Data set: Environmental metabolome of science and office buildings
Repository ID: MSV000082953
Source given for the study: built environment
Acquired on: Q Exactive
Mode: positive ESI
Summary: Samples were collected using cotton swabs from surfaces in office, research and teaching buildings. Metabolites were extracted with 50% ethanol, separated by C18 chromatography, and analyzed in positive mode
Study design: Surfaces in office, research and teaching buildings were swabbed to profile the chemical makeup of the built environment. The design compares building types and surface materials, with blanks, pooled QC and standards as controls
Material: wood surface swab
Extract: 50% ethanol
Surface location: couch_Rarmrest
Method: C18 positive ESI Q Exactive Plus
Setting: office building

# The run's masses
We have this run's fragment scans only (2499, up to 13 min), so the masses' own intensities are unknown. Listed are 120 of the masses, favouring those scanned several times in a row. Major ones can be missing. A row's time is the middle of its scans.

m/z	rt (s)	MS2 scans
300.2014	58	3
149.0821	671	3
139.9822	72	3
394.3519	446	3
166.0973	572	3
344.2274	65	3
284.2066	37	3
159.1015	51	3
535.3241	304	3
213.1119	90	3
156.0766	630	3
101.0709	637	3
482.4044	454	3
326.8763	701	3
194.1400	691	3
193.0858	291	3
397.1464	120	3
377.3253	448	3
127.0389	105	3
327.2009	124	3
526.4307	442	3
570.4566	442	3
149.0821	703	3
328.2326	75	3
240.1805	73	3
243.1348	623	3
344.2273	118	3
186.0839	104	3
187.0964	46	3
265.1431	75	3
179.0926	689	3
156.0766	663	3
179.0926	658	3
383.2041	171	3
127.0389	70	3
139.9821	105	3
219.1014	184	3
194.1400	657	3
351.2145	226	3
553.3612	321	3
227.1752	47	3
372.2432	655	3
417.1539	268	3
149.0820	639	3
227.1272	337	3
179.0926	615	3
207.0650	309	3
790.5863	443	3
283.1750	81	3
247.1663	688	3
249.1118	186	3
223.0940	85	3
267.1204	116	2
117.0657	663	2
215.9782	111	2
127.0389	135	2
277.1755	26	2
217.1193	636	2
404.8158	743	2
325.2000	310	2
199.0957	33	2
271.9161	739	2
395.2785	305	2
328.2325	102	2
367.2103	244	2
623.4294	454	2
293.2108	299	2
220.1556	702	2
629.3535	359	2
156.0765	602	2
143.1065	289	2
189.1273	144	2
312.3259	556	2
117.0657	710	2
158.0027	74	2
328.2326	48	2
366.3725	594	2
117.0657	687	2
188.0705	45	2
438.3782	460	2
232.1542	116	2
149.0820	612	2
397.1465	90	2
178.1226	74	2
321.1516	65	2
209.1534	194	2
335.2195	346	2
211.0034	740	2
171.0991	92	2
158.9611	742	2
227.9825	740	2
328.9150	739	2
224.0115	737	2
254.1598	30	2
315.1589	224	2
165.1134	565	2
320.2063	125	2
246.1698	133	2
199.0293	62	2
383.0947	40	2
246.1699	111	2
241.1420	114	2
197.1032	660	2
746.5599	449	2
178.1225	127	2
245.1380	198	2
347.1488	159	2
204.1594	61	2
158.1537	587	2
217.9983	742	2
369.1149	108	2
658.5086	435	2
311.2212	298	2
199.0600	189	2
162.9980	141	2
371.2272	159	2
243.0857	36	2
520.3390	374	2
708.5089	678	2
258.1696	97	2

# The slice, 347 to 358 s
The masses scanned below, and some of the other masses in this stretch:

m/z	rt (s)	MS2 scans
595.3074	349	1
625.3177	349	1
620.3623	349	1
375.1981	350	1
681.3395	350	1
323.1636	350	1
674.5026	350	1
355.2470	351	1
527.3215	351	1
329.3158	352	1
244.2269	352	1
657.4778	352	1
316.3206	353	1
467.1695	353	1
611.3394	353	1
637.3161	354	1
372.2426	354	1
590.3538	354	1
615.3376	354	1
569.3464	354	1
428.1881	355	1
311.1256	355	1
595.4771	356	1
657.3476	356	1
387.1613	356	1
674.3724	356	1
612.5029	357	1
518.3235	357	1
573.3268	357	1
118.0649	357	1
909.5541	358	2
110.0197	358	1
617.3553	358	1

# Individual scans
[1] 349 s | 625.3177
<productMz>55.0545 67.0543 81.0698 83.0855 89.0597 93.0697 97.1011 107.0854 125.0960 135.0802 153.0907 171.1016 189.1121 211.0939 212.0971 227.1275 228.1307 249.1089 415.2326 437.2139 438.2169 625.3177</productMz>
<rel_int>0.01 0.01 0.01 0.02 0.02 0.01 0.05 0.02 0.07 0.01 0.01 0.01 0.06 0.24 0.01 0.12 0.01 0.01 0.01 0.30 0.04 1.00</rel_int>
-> Tentative composition C30H50NaO12+.
Peak assignments: 625.3177: C30H50NaO12+ precursor; 437.2139: C21H34NaO8+; 415.2326: C21H35O8+; 227.1275: C12H19O4+; 211.0939: C9H16NaO4+; 189.1121: C9H17O4+; 125.0960: C8H13O+; 107.0854: C8H11+; 97.1011: C7H13+; 89.0597: C4H9O2+; 83.0855: C6H11+; 81.0698: C6H9+; 55.0545: C4H7+

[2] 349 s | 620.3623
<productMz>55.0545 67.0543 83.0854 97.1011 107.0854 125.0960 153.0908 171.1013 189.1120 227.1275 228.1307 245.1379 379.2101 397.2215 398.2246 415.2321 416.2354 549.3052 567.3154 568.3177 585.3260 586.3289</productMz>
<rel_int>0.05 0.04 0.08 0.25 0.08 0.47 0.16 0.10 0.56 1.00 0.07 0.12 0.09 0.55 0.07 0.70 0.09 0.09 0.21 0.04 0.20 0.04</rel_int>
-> Tentative composition C30H54NO12+.
Peak assignments: 585.3260: C30H49O11+ (loss of H2O + NH3); 567.3154: C30H47O10+ (loss of 2 H2O + NH3); 549.3052: C30H45O9+; 415.2321: C21H35O8+; 397.2215: C21H33O7+; 245.1379: C12H21O5+; 227.1275: C12H19O4+; 189.1120: C9H17O4+; 171.1013: C9H15O3+; 153.0908: C9H13O2+; 125.0960: C8H13O+; 107.0854: C8H11+; 97.1011: C7H13+; 83.0854: C6H11+; 67.0543: C5H7+; 55.0545: C4H7+

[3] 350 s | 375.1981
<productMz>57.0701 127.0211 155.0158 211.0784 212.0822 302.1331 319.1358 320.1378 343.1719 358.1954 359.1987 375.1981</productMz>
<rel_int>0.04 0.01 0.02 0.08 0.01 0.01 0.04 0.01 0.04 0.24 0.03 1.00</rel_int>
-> C22H31O3S+; most likely C22H30O3S as [M+H]+. No structure assigned. Estimated probability 0.76. Likely class: Benzene and substituted derivatives.
Chance of each structure for C22H30O3S [M+H]+: Cc1cc(O)c(C(C)(C)C)cc1S(=O)c1cc(C(C)(C)C)c(O)cc1C, p=0.36; Cc1cc(S(=O)c2cc(C)c(O)c(C(C)(C)C)c2)cc(C(C)(C)C)c1O, p=0.18; other, p=0.46
Peak assignments: 375.1981: C22H31O3S+ precursor; 358.1954: C22H30O2S+•; 343.1719: C21H27O2S+ (loss of CH4O); 319.1358: C18H23O3S+ (loss of C4H8); 211.0784: C11H15O2S+; 155.0158: C7H7O2S+; 57.0701: C4H9+

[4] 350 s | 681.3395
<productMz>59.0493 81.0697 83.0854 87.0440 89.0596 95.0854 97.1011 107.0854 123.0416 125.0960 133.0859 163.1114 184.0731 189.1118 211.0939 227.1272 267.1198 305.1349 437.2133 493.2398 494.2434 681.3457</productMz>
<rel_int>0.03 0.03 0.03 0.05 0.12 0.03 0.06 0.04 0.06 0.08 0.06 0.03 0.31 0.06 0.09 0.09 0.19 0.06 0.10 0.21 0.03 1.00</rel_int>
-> By mass alone: 163.1114 C11H15O+, 133.0859 C6H13O3+, 125.0960 C8H13O+, 107.0854 C8H11+, 97.1011 C7H13+, 95.0854 C7H11+, 89.0596 C4H9O2+, 87.0440 C4H7O2+, 83.0854 C6H11+, 81.0697 C6H9+, 59.0493 C3H7O+. Commonly read as 133.0859 (polyethylene glycol unit), 89.0596 (polyethylene glycol unit), though other structures fit. Formula: undetermined. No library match.

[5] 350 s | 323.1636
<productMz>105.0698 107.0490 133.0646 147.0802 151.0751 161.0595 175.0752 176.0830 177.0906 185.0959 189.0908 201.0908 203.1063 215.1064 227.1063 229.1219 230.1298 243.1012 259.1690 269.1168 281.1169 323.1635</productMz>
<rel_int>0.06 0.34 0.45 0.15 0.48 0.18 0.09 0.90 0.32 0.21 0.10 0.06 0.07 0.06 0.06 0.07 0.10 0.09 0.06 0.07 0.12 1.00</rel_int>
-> Tentative composition C21H23O3+. Another ion of the same compound would help confirm this. Estimated probability 0.78.
Peak assignments: 323.1635: C21H23O3+ precursor; 281.1169: C18H17O3+ (loss of C3H6); 269.1168: C17H17O3+ (loss of C4H6); 243.1012: C15H15O3+ (loss of C6H8); 230.1298: C15H18O2+•; 229.1219: C15H17O2+ (loss of C6H6O); 227.1063: C15H15O2+ (loss of C6H8O); 215.1064: C14H15O2+; 203.1063: C13H15O2+; 201.0908: C13H13O2+; 189.0908: C12H13O2+; 185.0959: C13H13O+; 177.0906: C11H13O2+; 176.0830: C11H12O2+•; 175.0752: C11H11O2+; 161.0595: C10H9O2+; 151.0751: C9H11O2+; 147.0802: C10H11O+; 133.0646: C9H9O+; 107.0490: C7H7O+; 105.0698: C8H9+

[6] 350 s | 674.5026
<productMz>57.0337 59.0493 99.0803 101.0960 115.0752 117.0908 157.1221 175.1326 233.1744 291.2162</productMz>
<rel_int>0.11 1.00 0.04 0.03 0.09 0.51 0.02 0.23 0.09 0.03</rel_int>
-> Best structure, with high confidence: PPG (11), CC(O)COC(C)COC(C)COC(C)COC(C)COC(C)COC(C)COC(C)COC(C)COC(C)COC(C)CO (C33H68O12, [M+NH4]+). Estimated probability 0.94.
Chance of each structure for C33H68O12 [M+NH4]+: PPG (11), CC(O)COC(C)COC(C)COC(C)COC(C)COC(C)COC(C)COC(C)COC(C)COC(C)COC(C)CO, p=0.94; other, p=0.06
Peak assignments: 233.1744: C12H25O4+; 175.1326: C9H19O3+; 117.0908: C6H13O2+; 115.0752: C6H11O2+; 99.0803: C6H11O+; 59.0493: C3H7O+; 57.0337: C3H5O+

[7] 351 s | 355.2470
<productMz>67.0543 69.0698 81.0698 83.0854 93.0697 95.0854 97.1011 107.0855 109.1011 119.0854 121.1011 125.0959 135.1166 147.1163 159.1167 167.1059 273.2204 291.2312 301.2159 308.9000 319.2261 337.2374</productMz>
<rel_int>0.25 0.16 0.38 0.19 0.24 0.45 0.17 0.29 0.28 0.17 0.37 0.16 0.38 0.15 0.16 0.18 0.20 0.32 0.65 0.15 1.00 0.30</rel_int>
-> C20H35O5+; most likely C20H34O5 as [M+H]+. No structure assigned. Estimated probability 0.70.
Peak assignments: 337.2374: C20H33O4+ (loss of H2O); 319.2261: C20H31O3+ (loss of 2 H2O); 301.2159: C20H29O2+ (loss of 3 H2O); 291.2312: C19H31O2+ (loss of CH2O2 + H2O); 273.2204: C19H29O+; 167.1059: C10H15O2+; 159.1167: C12H15+; 147.1163: C11H15+; 135.1166: C10H15+; 125.0959: C8H13O+; 121.1011: C9H13+; 119.0854: C9H11+; 109.1011: C8H13+; 107.0855: C8H11+; 97.1011: C7H13+; 95.0854: C7H11+; 93.0697: C7H9+; 83.0854: C6H11+; 81.0698: C6H9+; 69.0698: C5H9+; 67.0543: C5H7+

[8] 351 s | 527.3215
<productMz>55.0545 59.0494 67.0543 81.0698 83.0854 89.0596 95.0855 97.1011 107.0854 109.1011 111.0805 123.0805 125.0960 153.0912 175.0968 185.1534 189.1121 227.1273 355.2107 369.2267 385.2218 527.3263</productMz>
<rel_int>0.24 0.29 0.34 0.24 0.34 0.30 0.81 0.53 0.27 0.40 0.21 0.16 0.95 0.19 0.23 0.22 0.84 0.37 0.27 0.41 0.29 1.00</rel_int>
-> Ranked ion formulas (unconfirmed): C28H47O9+ 0.90. Assuming C28H47O9+: fragments: 385.2218 C20H33O7+, 369.2267 C20H33O6+, 355.2107 C19H31O6+, 227.1273 C12H19O4+, 189.1121 C9H17O4+, 185.1534 C11H21O2+, 175.0968 C8H15O4+, 153.0912 C9H13O2+, 125.0960 C8H13O+, 123.0805 C8H11O+, 111.0805 C7H11O+, 109.1011 C8H13+, 107.0854 C8H11+, 97.1011 C7H13+, 95.0855 C7H11+, 89.0596 C4H9O2+, 83.0854 C6H11+, 81.0698 C6H9+, 67.0543 C5H7+, 59.0494 C3H7O+, 55.0545 C4H7+. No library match.

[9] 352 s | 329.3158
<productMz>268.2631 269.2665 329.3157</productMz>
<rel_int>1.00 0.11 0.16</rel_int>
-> [M+H]+ of C19H40N2O2; probably N,N-dimethyl-3-(tetradecanoylamino)propan-1-amine oxide, CCCCCCCCCCCCCC(=O)NCCC[N+](C)(C)[O-] or a near isomer. Estimated probability 0.72.
Peak assignments: 329.3157: C19H41N2O2+ precursor; 268.2631: C17H34NO+ (loss of C2H7NO)

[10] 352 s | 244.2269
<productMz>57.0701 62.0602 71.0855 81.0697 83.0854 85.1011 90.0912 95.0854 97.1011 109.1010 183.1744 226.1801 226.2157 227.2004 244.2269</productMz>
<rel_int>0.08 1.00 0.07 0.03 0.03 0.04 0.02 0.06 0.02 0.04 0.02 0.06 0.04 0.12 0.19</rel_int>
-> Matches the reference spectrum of N-lauroylethanolamine. Formula C14H29NO2, ion [M+H]+, structure CCCCCCCCCCCC(=O)NCCO. In shorthand, NAE 12:0. Chain, branch and double-bond positions are not determined.
Peak assignments: 244.2269: C14H30NO2+ precursor; 227.2004: C14H27O2+ (loss of NH3); 226.2157: C14H28NO+ (loss of H2O); 183.1744: C12H23O+ (loss of C2H7NO); 109.1010: C8H13+; 95.0854: C7H11+; 81.0697: C6H9+; 71.0855: C5H11+; 62.0602: C2H8NO+; 57.0701: C4H9+

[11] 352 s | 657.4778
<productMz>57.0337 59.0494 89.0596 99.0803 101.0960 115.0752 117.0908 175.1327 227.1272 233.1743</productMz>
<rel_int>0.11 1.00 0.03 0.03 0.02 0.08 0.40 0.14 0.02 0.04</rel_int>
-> Elutes with scan 6, and together they fit one molecule, C33H68O12, as [M+NH4]+ there and [M+H]+ here. Likely PPG (11), CC(O)COC(C)COC(C)COC(C)COC(C)COC(C)COC(C)COC(C)COC(C)COC(C)COC(C)CO (C33H68O12, [M+H]+). Estimated probability 0.74.
Chance of each structure for C33H68O12 [M+H]+: PPG (11), CC(O)COC(C)COC(C)COC(C)COC(C)COC(C)COC(C)COC(C)COC(C)COC(C)COC(C)CO, p=0.74; other, p=0.26
Peak assignments: 175.1327: C9H19O3+; 117.0908: C6H13O2+; 115.0752: C6H11O2+; 59.0494: C3H7O+; 57.0337: C3H5O+

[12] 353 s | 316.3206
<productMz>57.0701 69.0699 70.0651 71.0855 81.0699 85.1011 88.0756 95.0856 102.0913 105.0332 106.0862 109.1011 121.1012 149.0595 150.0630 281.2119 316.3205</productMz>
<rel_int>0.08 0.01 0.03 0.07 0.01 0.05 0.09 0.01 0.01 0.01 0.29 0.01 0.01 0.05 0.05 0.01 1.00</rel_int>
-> Ion formula C19H42NO2+; adduct and structure open. Estimated probability 1.00. Likely class: Fatty Acyls.
Peak assignments: 316.3205: C19H42NO2+ precursor; 85.1011: C6H13+; 71.0855: C5H11+; 57.0701: C4H9+

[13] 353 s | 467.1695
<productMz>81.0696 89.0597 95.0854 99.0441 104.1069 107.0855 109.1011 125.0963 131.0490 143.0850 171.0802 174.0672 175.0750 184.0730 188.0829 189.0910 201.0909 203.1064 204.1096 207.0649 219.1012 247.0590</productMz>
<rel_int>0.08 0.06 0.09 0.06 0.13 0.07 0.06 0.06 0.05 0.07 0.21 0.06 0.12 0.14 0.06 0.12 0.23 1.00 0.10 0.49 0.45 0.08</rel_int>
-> By mass alone: 143.0850 C11H11+, 125.0963 C8H13O+, 109.1011 C8H13+, 107.0855 C8H11+, 104.1069 C5H14NO+, 99.0441 C5H7O2+, 95.0854 C7H11+, 89.0597 C4H9O2+, 81.0696 C6H9+. Formula: undetermined. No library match.

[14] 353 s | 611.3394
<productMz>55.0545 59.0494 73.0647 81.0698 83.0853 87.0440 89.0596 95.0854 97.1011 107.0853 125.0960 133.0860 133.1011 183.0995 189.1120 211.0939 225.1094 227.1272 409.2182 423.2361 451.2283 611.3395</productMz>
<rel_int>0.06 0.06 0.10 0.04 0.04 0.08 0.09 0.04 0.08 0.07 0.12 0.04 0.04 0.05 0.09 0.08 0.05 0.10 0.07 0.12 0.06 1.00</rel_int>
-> By mass alone: 133.1011 C10H13+, 133.0860 C6H13O3+, 125.0960 C8H13O+, 107.0853 C8H11+, 97.1011 C7H13+, 95.0854 C7H11+, 89.0596 C4H9O2+, 87.0440 C4H7O2+, 83.0853 C6H11+, 81.0698 C6H9+, 73.0647 C4H9O+, 59.0494 C3H7O+, 55.0545 C4H7+. Commonly read as 133.0860 (polyethylene glycol unit), 89.0596 (polyethylene glycol unit), though other structures fit. Formula: undetermined. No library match.

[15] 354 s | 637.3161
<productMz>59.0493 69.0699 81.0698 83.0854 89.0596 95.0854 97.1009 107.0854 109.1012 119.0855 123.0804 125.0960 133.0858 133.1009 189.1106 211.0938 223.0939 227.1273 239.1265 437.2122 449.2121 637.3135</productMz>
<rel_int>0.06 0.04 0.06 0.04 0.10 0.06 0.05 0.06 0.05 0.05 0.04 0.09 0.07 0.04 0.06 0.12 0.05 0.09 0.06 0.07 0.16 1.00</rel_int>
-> By mass alone: 133.1009 C10H13+, 133.0858 C6H13O3+, 125.0960 C8H13O+, 123.0804 C8H11O+, 119.0855 C9H11+, 109.1012 C8H13+, 107.0854 C8H11+, 97.1009 C7H13+, 95.0854 C7H11+, 89.0596 C4H9O2+, 83.0854 C6H11+, 81.0698 C6H9+, 69.0699 C5H9+, 59.0493 C3H7O+. Commonly read as 133.0858 (polyethylene glycol unit), 89.0596 (polyethylene glycol unit), though other structures fit. Formula: undetermined. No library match.

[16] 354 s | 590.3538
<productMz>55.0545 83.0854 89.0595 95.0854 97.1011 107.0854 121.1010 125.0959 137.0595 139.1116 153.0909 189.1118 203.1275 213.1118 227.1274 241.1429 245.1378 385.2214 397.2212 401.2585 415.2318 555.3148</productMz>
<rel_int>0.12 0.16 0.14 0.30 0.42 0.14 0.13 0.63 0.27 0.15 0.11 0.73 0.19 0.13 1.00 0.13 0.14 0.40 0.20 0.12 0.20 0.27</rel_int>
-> Tentative composition C29H52NO11+.
Peak assignments: 555.3148: C29H47O10+ (loss of H2O + NH3); 415.2318: C21H35O8+; 397.2212: C21H33O7+; 385.2214: C20H33O7+; 245.1378: C12H21O5+; 241.1429: C13H21O4+; 227.1274: C12H19O4+; 213.1118: C11H17O4+; 203.1275: C10H19O4+; 189.1118: C9H17O4+; 153.0909: C9H13O2+; 139.1116: C9H15O+; 137.0595: C8H9O2+; 125.0959: C8H13O+; 121.1010: C9H13+; 107.0854: C8H11+; 97.1011: C7H13+; 95.0854: C7H11+; 89.0595: C4H9O2+; 83.0854: C6H11+; 55.0545: C4H7+

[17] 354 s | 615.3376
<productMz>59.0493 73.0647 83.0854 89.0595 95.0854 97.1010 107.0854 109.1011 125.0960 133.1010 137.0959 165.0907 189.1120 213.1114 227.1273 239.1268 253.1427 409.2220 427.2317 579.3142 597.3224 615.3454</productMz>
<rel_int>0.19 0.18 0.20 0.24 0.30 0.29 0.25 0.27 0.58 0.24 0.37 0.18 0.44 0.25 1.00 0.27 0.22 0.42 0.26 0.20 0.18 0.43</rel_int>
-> Tentative composition C31H51O12+. This scan alone may not settle the call. Estimated probability 0.87.
Peak assignments: 579.3142: C31H47O10+ (loss of 2 H2O); 427.2317: C22H35O8+; 409.2220: C22H33O7+; 253.1427: C14H21O4+; 239.1268: C13H19O4+; 227.1273: C12H19O4+; 213.1114: C11H17O4+; 189.1120: C9H17O4+; 165.0907: C10H13O2+; 137.0959: C9H13O+; 133.1010: C10H13+; 125.0960: C8H13O+; 109.1011: C8H13+; 107.0854: C8H11+; 97.1010: C7H13+; 95.0854: C7H11+; 89.0595: C4H9O2+; 83.0854: C6H11+; 73.0647: C4H9O+; 59.0493: C3H7O+

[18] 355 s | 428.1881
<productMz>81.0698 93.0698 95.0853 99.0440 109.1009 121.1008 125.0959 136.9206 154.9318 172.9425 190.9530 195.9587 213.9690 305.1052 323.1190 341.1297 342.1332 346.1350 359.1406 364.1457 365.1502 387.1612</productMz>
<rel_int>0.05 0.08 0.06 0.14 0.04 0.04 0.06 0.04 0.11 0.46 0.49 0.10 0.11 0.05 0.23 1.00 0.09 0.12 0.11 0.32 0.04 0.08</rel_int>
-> By mass alone: 125.0959 C8H13O+, 99.0440 C5H7O2+, 95.0853 C7H11+, 93.0698 C7H9+. Formula: undetermined. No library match.

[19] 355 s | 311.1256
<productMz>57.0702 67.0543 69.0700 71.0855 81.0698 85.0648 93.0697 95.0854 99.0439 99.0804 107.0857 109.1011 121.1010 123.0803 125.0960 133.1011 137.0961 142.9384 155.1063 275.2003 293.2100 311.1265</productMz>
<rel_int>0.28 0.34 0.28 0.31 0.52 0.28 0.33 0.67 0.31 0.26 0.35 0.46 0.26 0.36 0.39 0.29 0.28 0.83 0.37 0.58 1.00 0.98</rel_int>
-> By mass alone: 155.1063 C9H15O2+, 137.0961 C9H13O+, 133.1011 C10H13+, 125.0960 C8H13O+, 123.0803 C8H11O+, 121.1010 C9H13+, 109.1011 C8H13+, 107.0857 C8H11+, 99.0804 C6H11O+, 99.0439 C5H7O2+, 95.0854 C7H11+, 93.0697 C7H9+, 85.0648 C5H9O+, 81.0698 C6H9+, 71.0855 C5H11+, 69.0700 C5H9+, 67.0543 C5H7+, 57.0702 C4H9+. Formula: undetermined. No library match.

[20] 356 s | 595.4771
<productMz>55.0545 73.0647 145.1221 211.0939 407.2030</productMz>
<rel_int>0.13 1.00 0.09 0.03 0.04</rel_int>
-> Tentative composition C32H67O9+. Estimated probability 0.74.
Chance of each structure for C32H66O9 [M+H]+: OCCCCOCCCCOCCCCOCCCCOCCCCOCCCCOCCCCOCCCCO, p=0.34; CCC(O)COC(CC)COC(CC)COC(CC)COC(CC)COC(CC)COC(CC)COC(CC)CO, p=0.04; other, p=0.62
Peak assignments: 145.1221: C8H17O2+; 73.0647: C4H9O+; 55.0545: C4H7+

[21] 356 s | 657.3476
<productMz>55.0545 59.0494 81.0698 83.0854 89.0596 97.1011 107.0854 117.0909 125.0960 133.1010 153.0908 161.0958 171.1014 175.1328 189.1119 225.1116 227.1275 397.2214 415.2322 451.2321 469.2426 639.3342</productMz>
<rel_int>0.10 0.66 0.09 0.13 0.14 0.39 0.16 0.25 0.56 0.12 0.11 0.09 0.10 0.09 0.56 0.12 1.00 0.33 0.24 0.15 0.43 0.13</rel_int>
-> C33H53O13+; most likely C33H52O13 as [M+H]+. No structure assigned. Estimated probability 0.91.
Peak assignments: 469.2426: C24H37O9+; 451.2321: C24H35O8+; 415.2322: C21H35O8+; 397.2214: C21H33O7+; 227.1275: C12H19O4+; 225.1116: C12H17O4+; 189.1119: C9H17O4+; 175.1328: C9H19O3+; 171.1014: C9H15O3+; 161.0958: C11H13O+; 153.0908: C9H13O2+; 133.1010: C10H13+; 125.0960: C8H13O+; 117.0909: C6H13O2+; 107.0854: C8H11+; 97.1011: C7H13+; 89.0596: C4H9O2+; 83.0854: C6H11+; 81.0698: C6H9+; 59.0494: C3H7O+; 55.0545: C4H7+

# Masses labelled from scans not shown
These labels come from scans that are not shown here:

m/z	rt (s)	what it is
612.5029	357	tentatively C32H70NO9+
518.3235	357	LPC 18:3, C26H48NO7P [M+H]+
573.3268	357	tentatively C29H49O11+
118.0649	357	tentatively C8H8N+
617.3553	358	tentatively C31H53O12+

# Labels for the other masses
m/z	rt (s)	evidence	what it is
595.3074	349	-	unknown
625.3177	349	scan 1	tentatively C30H50NaO12+
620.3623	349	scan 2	tentatively C30H54NO12+
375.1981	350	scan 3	probably C22H30O3S [M+H]+
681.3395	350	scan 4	unknown
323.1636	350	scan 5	tentatively C21H23O3+
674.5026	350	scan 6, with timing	probably [M+NH4]+ of the molecule that gives 657.4778 (likely PPG (11)), usually a lab contaminant
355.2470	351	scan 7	probably C20H34O5 [M+H]+
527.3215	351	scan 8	unknown
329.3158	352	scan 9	likely N,N-dimethyl-3-(tetradecanoylamino)propan-1-amine oxide or an isomer, C19H40N2O2 [M+H]+, usually a lab contaminant
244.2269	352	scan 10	putatively N-lauroylethanolamine or an isomer, C14H29NO2 [M+H]+
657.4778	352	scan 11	likely PPG (11), C33H68O12 [M+H]+, usually a lab contaminant
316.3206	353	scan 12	C19H42NO2+
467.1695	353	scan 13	unknown
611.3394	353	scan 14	unknown
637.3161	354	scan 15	unknown
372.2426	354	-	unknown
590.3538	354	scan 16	tentatively C29H52NO11+
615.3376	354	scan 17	tentatively C31H51O12+
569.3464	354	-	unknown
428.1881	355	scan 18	unknown
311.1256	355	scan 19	unknown
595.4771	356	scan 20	tentatively C32H67O9+
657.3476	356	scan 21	probably C33H52O13 [M+H]+
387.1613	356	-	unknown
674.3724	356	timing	probably [M+NH4]+ of the molecule that gives 657.3476 (C33H52O13)
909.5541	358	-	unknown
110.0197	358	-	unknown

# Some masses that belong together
- At 352 s, 2 masses probably come from one molecule, likely PPG (11) (C33H68O12), usually a lab contaminant: 657.4778 [M+H]+ and 674.5026 [M+NH4]+.
- At 356 s, 2 masses probably come from one molecule, C33H52O13: 657.3476 [M+H]+ and 674.3724 [M+NH4]+.